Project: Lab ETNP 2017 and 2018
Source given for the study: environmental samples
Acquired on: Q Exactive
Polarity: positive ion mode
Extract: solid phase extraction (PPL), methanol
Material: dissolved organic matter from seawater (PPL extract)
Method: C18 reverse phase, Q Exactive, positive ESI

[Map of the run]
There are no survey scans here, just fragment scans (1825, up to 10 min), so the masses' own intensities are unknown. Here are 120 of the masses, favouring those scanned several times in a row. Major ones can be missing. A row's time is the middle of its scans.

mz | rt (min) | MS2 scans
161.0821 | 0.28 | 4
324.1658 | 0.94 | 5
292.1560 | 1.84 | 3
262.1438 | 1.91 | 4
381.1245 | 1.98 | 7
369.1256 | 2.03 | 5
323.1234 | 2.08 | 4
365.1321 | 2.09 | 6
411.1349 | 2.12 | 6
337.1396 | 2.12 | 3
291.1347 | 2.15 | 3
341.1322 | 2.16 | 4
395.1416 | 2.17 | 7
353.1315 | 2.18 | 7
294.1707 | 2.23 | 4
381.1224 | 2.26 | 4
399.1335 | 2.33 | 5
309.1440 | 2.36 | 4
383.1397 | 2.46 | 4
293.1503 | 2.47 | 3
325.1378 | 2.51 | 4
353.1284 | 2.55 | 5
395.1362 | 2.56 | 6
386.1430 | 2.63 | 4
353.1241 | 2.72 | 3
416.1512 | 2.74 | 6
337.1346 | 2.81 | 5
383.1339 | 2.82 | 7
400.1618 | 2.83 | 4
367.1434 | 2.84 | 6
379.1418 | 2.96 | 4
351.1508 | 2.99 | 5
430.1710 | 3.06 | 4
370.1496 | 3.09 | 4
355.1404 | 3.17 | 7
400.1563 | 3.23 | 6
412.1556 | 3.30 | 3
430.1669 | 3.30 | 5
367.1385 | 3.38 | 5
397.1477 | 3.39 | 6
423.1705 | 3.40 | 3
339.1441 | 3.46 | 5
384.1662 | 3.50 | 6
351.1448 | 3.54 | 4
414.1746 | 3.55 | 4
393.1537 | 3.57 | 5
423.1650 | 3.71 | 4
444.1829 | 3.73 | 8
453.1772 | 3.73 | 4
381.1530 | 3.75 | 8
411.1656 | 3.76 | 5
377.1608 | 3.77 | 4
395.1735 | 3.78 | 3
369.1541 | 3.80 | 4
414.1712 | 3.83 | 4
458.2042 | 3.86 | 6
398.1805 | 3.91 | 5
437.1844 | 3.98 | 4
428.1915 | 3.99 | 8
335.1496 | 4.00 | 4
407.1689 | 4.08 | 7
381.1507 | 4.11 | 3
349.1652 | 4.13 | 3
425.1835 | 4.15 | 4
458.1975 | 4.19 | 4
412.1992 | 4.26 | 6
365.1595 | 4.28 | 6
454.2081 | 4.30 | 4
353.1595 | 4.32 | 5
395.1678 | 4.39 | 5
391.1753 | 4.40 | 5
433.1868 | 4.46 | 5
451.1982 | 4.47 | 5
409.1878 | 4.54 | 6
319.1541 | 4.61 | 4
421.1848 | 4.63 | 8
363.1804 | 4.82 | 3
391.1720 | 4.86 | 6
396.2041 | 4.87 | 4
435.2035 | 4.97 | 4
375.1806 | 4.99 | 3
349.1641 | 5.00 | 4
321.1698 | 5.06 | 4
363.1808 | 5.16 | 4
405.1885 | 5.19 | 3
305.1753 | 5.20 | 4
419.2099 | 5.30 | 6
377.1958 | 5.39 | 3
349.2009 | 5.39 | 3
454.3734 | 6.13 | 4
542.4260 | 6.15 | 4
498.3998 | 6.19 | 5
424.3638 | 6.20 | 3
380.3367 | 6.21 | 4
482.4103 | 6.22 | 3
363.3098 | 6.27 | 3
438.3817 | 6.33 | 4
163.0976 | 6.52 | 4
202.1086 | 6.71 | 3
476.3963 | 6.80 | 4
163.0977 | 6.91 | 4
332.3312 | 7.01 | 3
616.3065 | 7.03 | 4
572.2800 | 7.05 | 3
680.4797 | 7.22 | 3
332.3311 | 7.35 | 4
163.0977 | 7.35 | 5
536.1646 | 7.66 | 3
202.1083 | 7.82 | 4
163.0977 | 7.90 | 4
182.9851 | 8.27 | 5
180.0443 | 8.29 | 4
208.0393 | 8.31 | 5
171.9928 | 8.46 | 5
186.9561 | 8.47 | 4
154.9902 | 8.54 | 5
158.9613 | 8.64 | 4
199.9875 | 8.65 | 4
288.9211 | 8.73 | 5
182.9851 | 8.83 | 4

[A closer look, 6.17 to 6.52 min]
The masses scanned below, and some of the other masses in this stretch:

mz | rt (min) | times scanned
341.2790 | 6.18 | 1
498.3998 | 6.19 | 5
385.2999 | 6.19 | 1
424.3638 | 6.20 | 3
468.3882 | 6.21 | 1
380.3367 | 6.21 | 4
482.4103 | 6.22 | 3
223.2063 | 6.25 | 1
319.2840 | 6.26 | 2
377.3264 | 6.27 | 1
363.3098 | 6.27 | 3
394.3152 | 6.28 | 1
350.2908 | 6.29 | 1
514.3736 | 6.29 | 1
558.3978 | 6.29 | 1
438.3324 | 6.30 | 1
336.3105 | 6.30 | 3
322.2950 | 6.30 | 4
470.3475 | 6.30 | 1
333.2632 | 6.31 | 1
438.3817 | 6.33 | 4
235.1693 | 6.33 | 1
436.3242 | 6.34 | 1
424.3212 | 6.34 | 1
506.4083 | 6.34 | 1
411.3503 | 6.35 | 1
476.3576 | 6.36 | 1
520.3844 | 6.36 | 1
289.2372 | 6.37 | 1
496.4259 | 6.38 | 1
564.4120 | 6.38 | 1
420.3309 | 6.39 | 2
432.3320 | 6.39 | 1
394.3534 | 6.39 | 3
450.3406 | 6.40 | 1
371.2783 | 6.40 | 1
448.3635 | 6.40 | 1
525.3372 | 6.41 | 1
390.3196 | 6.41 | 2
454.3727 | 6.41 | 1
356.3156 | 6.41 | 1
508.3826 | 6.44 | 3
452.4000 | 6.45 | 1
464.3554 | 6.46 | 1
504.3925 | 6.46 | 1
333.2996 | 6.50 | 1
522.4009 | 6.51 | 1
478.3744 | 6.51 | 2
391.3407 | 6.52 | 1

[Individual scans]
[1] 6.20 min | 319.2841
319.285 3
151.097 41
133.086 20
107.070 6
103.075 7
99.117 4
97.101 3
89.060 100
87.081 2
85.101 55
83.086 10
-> The ion is C18H39O4+. Confidence 1.00.
Peak assignments: 83.086 C6H11+; 85.101 C6H13+; 99.117 C7H15+; 103.075 C5H11O2+; 107.070 C4H11O3+; 151.097 C6H15O4+; 319.285 precursor

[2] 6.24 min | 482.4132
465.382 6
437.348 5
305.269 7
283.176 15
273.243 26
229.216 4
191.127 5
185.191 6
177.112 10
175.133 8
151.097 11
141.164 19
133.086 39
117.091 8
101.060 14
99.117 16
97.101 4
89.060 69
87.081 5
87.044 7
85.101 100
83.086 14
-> Low-mass fragments fit 151.097 C6H15O4+, 141.164 C10H21+, 133.086 C6H13O3+, 117.091 C6H13O2+, 101.060 C5H9O2+, 99.117 C7H15+, 89.060 C4H9O2+, 87.081 C5H11O+, 87.044 C4H7O2+, 85.101 C6H13+, 83.086 C6H11+. Often a marker: 133.086 (polyethylene glycol unit), 89.060 (polyethylene glycol unit); isomers are possible. No confident formula. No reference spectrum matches.

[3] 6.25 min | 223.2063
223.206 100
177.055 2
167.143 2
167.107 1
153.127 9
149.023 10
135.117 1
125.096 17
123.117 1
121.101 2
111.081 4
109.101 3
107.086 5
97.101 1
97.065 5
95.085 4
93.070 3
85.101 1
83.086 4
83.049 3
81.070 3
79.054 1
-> Likely formula C15H26O ([M+H]+, ion C15H27O+). Confidence 0.96.
Peak assignments: 79.054 C6H7+; 81.070 C6H9+; 83.049 C5H7O+; 83.086 C6H11+; 85.101 C6H13+; 93.070 C7H9+; 95.085 C7H11+; 97.065 C6H9O+; 97.101 C7H13+; 107.086 C8H11+; 109.101 C8H13+; 111.081 C7H11O+; 121.101 C9H13+; 123.117 C9H15+; 125.096 C8H13O+ (loss of C7H14); 135.117 C10H15+ (loss of C5H12O); 153.127 C10H17O+ (loss of C5H10); 167.143 C11H19O+ (loss of C4H8); 223.206 precursor

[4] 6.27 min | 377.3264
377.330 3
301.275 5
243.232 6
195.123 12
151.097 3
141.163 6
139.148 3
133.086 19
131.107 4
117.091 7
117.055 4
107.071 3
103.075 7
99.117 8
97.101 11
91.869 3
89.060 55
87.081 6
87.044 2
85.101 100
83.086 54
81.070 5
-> Likely formula C21H44O5 ([M+H]+, ion C21H45O5+). Confidence 0.97. Likely class: Organooxygen compounds.
Peak assignments: 81.070 C6H9+; 83.086 C6H11+; 85.101 C6H13+; 87.081 C5H11O+; 97.101 C7H13+; 99.117 C7H15+; 103.075 C5H11O2+; 117.091 C6H13O2+; 141.163 C10H21+; 195.123 C8H19O5+; 243.232 C15H31O2+; 301.275 C18H37O3+ (loss of C3H8O2); 377.330 precursor

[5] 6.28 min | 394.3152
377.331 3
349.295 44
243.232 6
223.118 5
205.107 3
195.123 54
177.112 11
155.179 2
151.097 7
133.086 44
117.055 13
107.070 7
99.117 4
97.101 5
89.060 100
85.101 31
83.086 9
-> Likely formula C20H40O6 ([M+NH4]+, ion C20H44NO6+). Confidence 0.92.
Peak assignments: 83.086 C6H11+; 85.101 C6H13+; 89.060 C4H9O2+; 97.101 C7H13+; 99.117 C7H15+; 107.070 C4H11O3+; 117.055 C5H9O3+; 133.086 C6H13O3+; 151.097 C6H15O4+; 177.112 C8H17O4+; 195.123 C8H19O5+; 223.118 C9H19O6+; 243.232 C15H31O2+; 349.295 C19H41O5+ (loss of CH3NO)
Structure candidates for C20H40O6 [M+NH4]+, most likely first: CCCCCCCCCCCOCCOCCOCCOCCOC=O (in silico): 11%; CCCCCCCCC=COCCOCCOCCOCCOCCO (in silico): 3%; not listed: 86%

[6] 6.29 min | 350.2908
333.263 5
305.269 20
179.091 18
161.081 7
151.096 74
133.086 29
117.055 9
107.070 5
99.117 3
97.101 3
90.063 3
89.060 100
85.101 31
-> Likely formula C18H36O5 ([M+NH4]+, ion C18H40NO5+). Confidence 0.98.
Peak assignments: 85.101 C6H13+; 107.070 C4H11O3+; 117.055 C5H9O3+; 151.096 C6H15O4+; 161.081 C7H13O4+; 179.091 C7H15O5+; 305.269 C17H37O4+ (loss of CH3NO); 333.263 C18H37O5+ (loss of NH3)
Structure candidates for C18H36O5 [M+NH4]+, most likely first: CCCCCCCCCCCOCCOCCOCCOC=O (in silico): 15%; not listed: 85%

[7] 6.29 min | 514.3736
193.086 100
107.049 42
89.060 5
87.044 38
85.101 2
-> Likely formula C28H48O7 ([M+NH4]+, ion C28H52NO7+). Confidence 0.91.
Peak assignments: 87.044 C4H7O2+; 107.049 C7H7O+; 193.086 C11H13O3+
Structure candidates for C28H48O7 [M+NH4]+, most likely first: CCCCCCCCCCCOCCOCCOCCOCCOC(=O)CCc1ccc(O)cc1 (in silico): 19%; not listed: 81%

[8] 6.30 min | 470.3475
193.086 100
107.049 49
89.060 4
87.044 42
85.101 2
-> Best ion formula, uncertain: C26H48NO6+. Confidence 0.76.
Peak assignments: 87.044 C4H7O2+; 107.049 C7H7O+; 193.086 C11H13O3+

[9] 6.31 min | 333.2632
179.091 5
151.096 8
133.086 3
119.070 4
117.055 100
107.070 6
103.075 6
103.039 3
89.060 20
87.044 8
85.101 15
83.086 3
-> Appears at about the same time as scan 6, and the two masses fit one molecule, C18H36O5, as [M+NH4]+ there and [M+H]+ here. The ion is then C18H37O5+.
Peak assignments: 85.101 C6H13+; 87.044 C4H7O2+; 103.075 C5H11O2+; 107.070 C4H11O3+; 117.055 C5H9O3+; 119.070 C5H11O3+; 151.096 C6H15O4+; 179.091 C7H15O5+

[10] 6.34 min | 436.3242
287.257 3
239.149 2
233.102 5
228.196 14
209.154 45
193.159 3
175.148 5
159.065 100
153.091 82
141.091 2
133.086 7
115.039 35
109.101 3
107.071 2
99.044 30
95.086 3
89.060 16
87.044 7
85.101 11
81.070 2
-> Likely formula C22H42O7 ([M+NH4]+, ion C22H46NO7+). Confidence 0.91.
Peak assignments: 85.101 C6H13+; 87.044 C4H7O2+; 89.060 C4H9O2+; 99.044 C5H7O2+; 115.039 C5H7O3+; 133.086 C6H13O3+; 153.091 C9H13O2+; 159.065 C7H11O4+; 175.148 C13H19+; 209.154 C13H21O2+; 228.196 C13H26NO2+; 233.102 C10H17O6+

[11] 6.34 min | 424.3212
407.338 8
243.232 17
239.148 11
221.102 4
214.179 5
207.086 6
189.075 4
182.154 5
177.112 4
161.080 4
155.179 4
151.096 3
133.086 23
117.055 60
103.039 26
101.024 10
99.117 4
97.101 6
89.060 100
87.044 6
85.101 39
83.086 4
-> Low-mass fragments fit 133.086 C6H13O3+, 117.055 C5H9O3+, 103.039 C4H7O3+, 101.024 C4H5O3+, 97.101 C7H13+, 89.060 C4H9O2+, 87.044 C4H7O2+, 85.101 C6H13+. Often a marker: 133.086 (polyethylene glycol unit), 89.060 (polyethylene glycol unit); isomers are possible. No confident formula. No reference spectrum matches.

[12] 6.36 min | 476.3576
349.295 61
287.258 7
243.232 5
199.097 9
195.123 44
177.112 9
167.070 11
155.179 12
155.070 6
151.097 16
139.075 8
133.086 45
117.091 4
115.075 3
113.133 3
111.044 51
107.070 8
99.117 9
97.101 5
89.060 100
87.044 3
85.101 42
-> Likely formula C25H46O7 ([M+NH4]+, ion C25H50NO7+). Confidence 0.98.
Peak assignments: 85.101 C6H13+; 97.101 C7H13+; 99.117 C7H15+; 107.070 C4H11O3+; 111.044 C6H7O2+; 117.091 C6H13O2+; 139.075 C8H11O2+; 151.097 C6H15O4+; 155.070 C8H11O3+; 155.179 C11H23+; 167.070 C9H11O3+; 195.123 C8H19O5+; 199.097 C10H15O4+; 243.232 C15H31O2+; 287.258 C17H35O3+; 349.295 C19H41O5+

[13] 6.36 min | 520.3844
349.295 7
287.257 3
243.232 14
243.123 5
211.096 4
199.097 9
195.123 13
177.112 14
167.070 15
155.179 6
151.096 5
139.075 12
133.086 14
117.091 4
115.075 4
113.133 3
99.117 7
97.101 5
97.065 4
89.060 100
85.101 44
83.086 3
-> Likely formula C27H50O8 ([M+NH4]+, ion C27H54NO8+). Confidence 0.98. Likely class: Carboxylic acids and derivatives.
Peak assignments: 85.101 C6H13+; 97.101 C7H13+; 99.117 C7H15+; 117.091 C6H13O2+; 139.075 C8H11O2+; 151.096 C6H15O4+; 155.179 C11H23+; 167.070 C9H11O3+; 195.123 C8H19O5+; 199.097 C10H15O4+; 243.123 C12H19O5+; 243.232 C15H31O2+; 349.295 C19H41O5+

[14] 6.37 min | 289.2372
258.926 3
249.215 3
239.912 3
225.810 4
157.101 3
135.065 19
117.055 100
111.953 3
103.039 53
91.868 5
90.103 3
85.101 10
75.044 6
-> Likely formula C16H32O4 ([M+H]+, ion C16H33O4+). Confidence 0.96.
Peak assignments: 75.044 C3H7O2+; 85.101 C6H13+; 103.039 C4H7O3+; 117.055 C5H9O3+; 135.065 C5H11O4+

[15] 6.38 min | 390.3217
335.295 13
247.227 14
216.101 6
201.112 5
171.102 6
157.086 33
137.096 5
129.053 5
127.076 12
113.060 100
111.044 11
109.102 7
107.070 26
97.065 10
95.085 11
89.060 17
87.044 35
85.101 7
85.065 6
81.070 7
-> The ion is C21H44NO5+. Another ion of the same compound would help confirm this. Confidence 0.90.
Peak assignments: 81.070 C6H9+; 85.065 C5H9O+; 85.101 C6H13+; 87.044 C4H7O2+; 95.085 C7H11+; 97.065 C6H9O+; 107.070 C4H11O3+; 109.102 C8H13+; 111.044 C6H7O2+; 113.060 C6H9O2+; 127.076 C7H11O2+; 137.096 C9H13O+; 157.086 C8H13O3+; 171.102 C9H15O3+; 201.112 C10H17O4+; 247.227 C14H31O3+

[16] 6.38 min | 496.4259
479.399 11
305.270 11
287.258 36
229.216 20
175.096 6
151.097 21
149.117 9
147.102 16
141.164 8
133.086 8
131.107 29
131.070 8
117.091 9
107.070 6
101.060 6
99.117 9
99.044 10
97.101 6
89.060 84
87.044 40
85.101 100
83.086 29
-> Mass differences fit NH3 to 479.399. Low-mass fragments fit 151.097 C6H15O4+, 149.117 C7H17O3+, 147.102 C7H15O3+, 141.164 C10H21+, 133.086 C6H13O3+, 131.107 C7H15O2+, 131.070 C6H11O3+, 117.091 C6H13O2+, 107.070 C4H11O3+, 101.060 C5H9O2+, 99.117 C7H15+, 99.044 C5H7O2+, 97.101 C7H13+, 89.060 C4H9O2+, 87.044 C4H7O2+, 85.101 C6H13+, 83.086 C6H11+. Often a marker: 89.060 (polyethylene glycol unit); isomers are possible. No confident formula. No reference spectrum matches.

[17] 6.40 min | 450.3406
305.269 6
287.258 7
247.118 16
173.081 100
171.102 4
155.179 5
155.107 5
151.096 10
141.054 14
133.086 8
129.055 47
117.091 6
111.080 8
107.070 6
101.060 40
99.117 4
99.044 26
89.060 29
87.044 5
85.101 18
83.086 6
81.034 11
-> Likely formula C23H44O7 ([M+NH4]+, ion C23H48NO7+). Confidence 0.95.
Peak assignments: 81.034 C5H5O+; 83.086 C6H11+; 85.101 C6H13+; 87.044 C4H7O2+; 89.060 C4H9O2+; 99.044 C5H7O2+; 99.117 C7H15+; 101.060 C5H9O2+; 107.070 C4H11O3+; 111.080 C7H11O+; 117.091 C6H13O2+; 129.055 C6H9O3+; 133.086 C6H13O3+; 141.054 C7H9O3+; 151.096 C6H15O4+; 155.107 C9H15O2+; 155.179 C11H23+; 171.102 C9H15O3+; 173.081 C8H13O4+; 247.118 C11H19O6+; 287.258 C17H35O3+; 305.269 C17H37O4+

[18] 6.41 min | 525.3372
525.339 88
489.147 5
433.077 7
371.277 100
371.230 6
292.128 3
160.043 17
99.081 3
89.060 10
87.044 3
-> Likely formula C27H50O8 ([M+Na]+, ion C27H50NaO8+). Another ion of the same compound would help confirm this. Confidence 0.81.
Peak assignments: 371.277 C19H40NaO5+; 525.339 precursor

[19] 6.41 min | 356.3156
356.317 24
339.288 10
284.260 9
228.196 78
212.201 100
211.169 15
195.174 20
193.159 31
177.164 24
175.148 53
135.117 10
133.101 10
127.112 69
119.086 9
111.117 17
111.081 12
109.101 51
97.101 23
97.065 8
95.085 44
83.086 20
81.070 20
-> The ion is C21H42NO3+. Confidence 0.94.
Peak assignments: 81.070 C6H9+; 83.086 C6H11+; 95.085 C7H11+; 97.065 C6H9O+; 97.101 C7H13+; 109.101 C8H13+; 111.081 C7H11O+; 111.117 C8H15+; 119.086 C9H11+; 127.112 C8H15O+; 133.101 C10H13+; 135.117 C10H15+; 175.148 C13H19+; 177.164 C13H21+; 193.159 C13H21O+; 195.174 C13H23O+; 211.169 C13H23O2+; 212.201 C13H26NO+; 228.196 C13H26NO2+; 339.288 C21H39O3+ (loss of NH3); 356.317 precursor

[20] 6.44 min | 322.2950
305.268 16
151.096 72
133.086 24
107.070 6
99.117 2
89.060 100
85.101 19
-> Tentatively 2-[2-(2-undecoxyethoxy)ethoxy]ethanol, CCCCCCCCCCCOCCOCCOCCO or a related isomer (C17H36O4, [M+NH4]+). Confidence 0.69. Likely class: Organooxygen compounds.
Peak assignments: 85.101 C6H13+; 107.070 C4H11O3+; 151.096 C6H15O4+; 305.268 C17H37O4+ (loss of NH3)

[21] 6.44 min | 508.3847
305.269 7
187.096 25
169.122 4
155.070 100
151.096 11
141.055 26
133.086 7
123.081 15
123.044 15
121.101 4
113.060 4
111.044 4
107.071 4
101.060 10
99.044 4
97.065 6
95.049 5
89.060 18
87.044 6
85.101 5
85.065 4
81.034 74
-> Best ion formula, uncertain: C26H54NO8+. Another ion of the same compound would help confirm this. Confidence 0.59.
Peak assignments: 81.034 C5H5O+; 85.101 C6H13+; 87.044 C4H7O2+; 89.060 C4H9O2+; 95.049 C6H7O+; 97.065 C6H9O+; 99.044 C5H7O2+; 101.060 C5H9O2+; 107.071 C4H11O3+; 111.044 C6H7O2+; 113.060 C6H9O2+; 121.101 C9H13+; 123.044 C7H7O2+; 123.081 C8H11O+; 133.086 C6H13O3+; 141.055 C7H9O3+; 151.096 C6H15O4+; 155.070 C8H11O3+; 169.122 C10H17O2+; 187.096 C9H15O4+; 305.269 C17H37O4+

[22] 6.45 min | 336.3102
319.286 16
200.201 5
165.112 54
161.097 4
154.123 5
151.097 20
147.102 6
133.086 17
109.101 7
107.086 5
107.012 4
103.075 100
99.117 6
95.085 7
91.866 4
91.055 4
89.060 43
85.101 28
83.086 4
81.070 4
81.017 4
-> Likely 1-[2-[2-(2-methoxyethoxy)ethoxy]ethoxy]undecane, CCCCCCCCCCCOCCOCCOCCOC or a close isomer (C18H38O4, [M+NH4]+). Confidence 0.71. Likely class: Organooxygen compounds.
Peak assignments: 81.070 C6H9+; 83.086 C6H11+; 85.101 C6H13+; 95.085 C7H11+; 99.117 C7H15+; 103.075 C5H11O2+; 107.086 C8H11+; 109.101 C8H13+; 147.102 C7H15O3+; 151.097 C6H15O4+; 154.123 C9H16NO+; 165.112 C7H17O4+; 319.286 C18H39O4+ (loss of NH3)

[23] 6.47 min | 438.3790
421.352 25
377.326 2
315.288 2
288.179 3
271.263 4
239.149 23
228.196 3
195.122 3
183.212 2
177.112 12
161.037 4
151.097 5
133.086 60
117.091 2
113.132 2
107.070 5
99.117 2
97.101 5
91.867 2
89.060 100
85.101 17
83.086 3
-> Likely formula C23H48O6 ([M+NH4]+, ion C23H52NO6+). Confidence 0.99. Likely class: Organooxygen compounds.
Peak assignments: 85.101 C6H13+; 97.101 C7H13+; 107.070 C4H11O3+; 151.097 C6H15O4+; 239.149 C10H23O6+; 421.352 C23H49O6+ (loss of NH3)

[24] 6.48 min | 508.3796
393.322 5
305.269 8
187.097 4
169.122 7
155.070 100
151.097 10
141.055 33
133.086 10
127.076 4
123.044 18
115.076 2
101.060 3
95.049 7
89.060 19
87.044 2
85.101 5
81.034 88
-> Low-mass fragments fit 169.122 C10H17O2+, 155.070 C8H11O3+, 151.097 C6H15O4+, 141.055 C7H9O3+, 133.086 C6H13O3+, 123.044 C7H7O2+, 95.049 C6H7O+, 89.060 C4H9O2+, 85.101 C6H13+, 81.034 C5H5O+. Often a marker: 89.060 (polyethylene glycol unit); isomers are possible. Candidate ion formulas, none certain: C33H50NO3+, score 0.24. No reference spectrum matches.

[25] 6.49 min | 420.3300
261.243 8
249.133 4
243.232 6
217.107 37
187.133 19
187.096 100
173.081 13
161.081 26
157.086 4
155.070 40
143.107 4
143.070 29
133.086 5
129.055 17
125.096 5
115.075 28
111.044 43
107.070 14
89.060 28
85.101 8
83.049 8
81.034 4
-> Tentatively 6-[2-(2-dodecoxyethoxy)ethoxy]-6-oxohexanoic acid, CCCCCCCCCCCCOCCOCCOC(=O)CCCCC(=O)O or a related isomer (C22H42O6, [M+NH4]+). Confidence 0.51.
Peak assignments: 81.034 C5H5O+; 83.049 C5H7O+; 85.101 C6H13+; 107.070 C4H11O3+; 111.044 C6H7O2+; 115.075 C6H11O2+; 125.096 C8H13O+; 129.055 C6H9O3+; 143.070 C7H11O3+; 155.070 C8H11O3+; 161.081 C7H13O4+; 173.081 C8H13O4+; 187.096 C9H15O4+; 187.133 C10H19O3+; 217.107 C10H17O5+; 243.232 C15H31O2+; 261.243 C15H33O3+

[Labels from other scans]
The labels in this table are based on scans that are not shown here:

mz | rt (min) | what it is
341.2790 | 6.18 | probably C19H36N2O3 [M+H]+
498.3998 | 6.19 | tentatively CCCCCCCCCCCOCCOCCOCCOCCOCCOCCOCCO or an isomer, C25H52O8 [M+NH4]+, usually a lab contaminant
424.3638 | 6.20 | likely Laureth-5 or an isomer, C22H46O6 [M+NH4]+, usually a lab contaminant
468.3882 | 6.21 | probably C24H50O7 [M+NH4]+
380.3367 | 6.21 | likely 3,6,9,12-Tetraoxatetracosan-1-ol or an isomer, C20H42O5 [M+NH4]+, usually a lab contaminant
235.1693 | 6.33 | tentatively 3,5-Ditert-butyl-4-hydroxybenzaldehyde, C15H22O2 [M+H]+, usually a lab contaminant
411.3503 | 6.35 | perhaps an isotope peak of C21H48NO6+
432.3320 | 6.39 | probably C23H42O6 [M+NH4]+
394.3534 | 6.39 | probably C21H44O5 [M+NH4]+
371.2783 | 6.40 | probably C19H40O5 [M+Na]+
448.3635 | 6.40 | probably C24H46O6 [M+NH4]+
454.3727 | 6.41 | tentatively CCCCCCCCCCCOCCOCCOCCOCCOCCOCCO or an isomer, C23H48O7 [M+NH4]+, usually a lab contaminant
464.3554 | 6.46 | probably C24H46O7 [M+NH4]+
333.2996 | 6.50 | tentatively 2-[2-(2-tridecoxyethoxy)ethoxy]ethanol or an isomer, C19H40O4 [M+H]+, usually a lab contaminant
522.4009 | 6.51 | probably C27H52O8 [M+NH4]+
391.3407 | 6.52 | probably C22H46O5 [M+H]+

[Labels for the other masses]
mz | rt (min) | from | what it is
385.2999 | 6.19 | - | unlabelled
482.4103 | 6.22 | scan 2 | unlabelled
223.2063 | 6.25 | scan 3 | probably C15H26O [M+H]+
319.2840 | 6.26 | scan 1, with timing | probably [M+H]+ of the molecule that gives 336.3105 (C18H38O4), usually a lab contaminant
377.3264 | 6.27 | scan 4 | probably C21H44O5 [M+H]+
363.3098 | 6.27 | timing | probably [M+H]+ of the molecule that gives 380.3367 (likely 3,6,9,12-Tetraoxatetracosan-1-ol or an isomer), usually a lab contaminant
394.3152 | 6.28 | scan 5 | probably C20H40O6 [M+NH4]+
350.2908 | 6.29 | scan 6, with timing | probably [M+NH4]+ of the molecule that gives 333.2632 (C18H36O5)
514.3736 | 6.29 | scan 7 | probably C28H48O7 [M+NH4]+
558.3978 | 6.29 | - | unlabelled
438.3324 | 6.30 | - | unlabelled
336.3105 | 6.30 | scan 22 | likely 1-[2-[2-(2-methoxyethoxy)ethoxy]ethoxy]undecane or an isomer, C18H38O4 [M+NH4]+, usually a lab contaminant
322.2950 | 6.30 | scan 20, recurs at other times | tentatively 2-[2-(2-undecoxyethoxy)ethoxy]ethanol or an isomer, C17H36O4 [M+NH4]+, usually a lab contaminant (perhaps background, or a peak's tail)
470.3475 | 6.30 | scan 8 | tentatively C26H48NO6+
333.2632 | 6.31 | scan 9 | probably C18H36O5 [M+H]+
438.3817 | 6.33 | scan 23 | probably C23H48O6 [M+NH4]+
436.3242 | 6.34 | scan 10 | probably C22H42O7 [M+NH4]+
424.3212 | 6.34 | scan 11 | unlabelled
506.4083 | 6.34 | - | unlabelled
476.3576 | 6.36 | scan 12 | probably C25H46O7 [M+NH4]+
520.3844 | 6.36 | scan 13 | probably C27H50O8 [M+NH4]+
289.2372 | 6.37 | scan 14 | probably C16H32O4 [M+H]+
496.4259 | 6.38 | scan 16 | unlabelled
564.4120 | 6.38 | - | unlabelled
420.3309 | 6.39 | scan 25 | tentatively 6-[2-(2-dodecoxyethoxy)ethoxy]-6-oxohexanoic acid or an isomer, C22H42O6 [M+NH4]+, usually a lab contaminant
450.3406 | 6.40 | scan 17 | probably C23H44O7 [M+NH4]+
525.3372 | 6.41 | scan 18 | probably C27H50O8 [M+Na]+
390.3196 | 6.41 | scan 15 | probably C21H44NO5+
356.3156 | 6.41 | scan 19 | C21H42NO3+
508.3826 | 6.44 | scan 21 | tentatively C26H54NO8+
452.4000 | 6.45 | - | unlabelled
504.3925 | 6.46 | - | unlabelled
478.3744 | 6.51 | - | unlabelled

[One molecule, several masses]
- At 6.21 min, 2 masses probably come from one molecule, likely 3,6,9,12-Tetraoxatetracosan-1-ol or an isomer (C20H42O5), usually a lab contaminant: 380.3367 [M+NH4]+ and 363.3098 [M+H]+.
- At 6.30 min, 2 masses probably come from one molecule, likely 1-[2-[2-(2-methoxyethoxy)ethoxy]ethoxy]undecane or an isomer (C18H38O4), usually a lab contaminant: 336.3105 [M+NH4]+ and 319.2840 [M+H]+.
- At 6.31 min, 2 masses probably come from one molecule, C18H36O5: 333.2632 [M+H]+ and 350.2908 [M+NH4]+.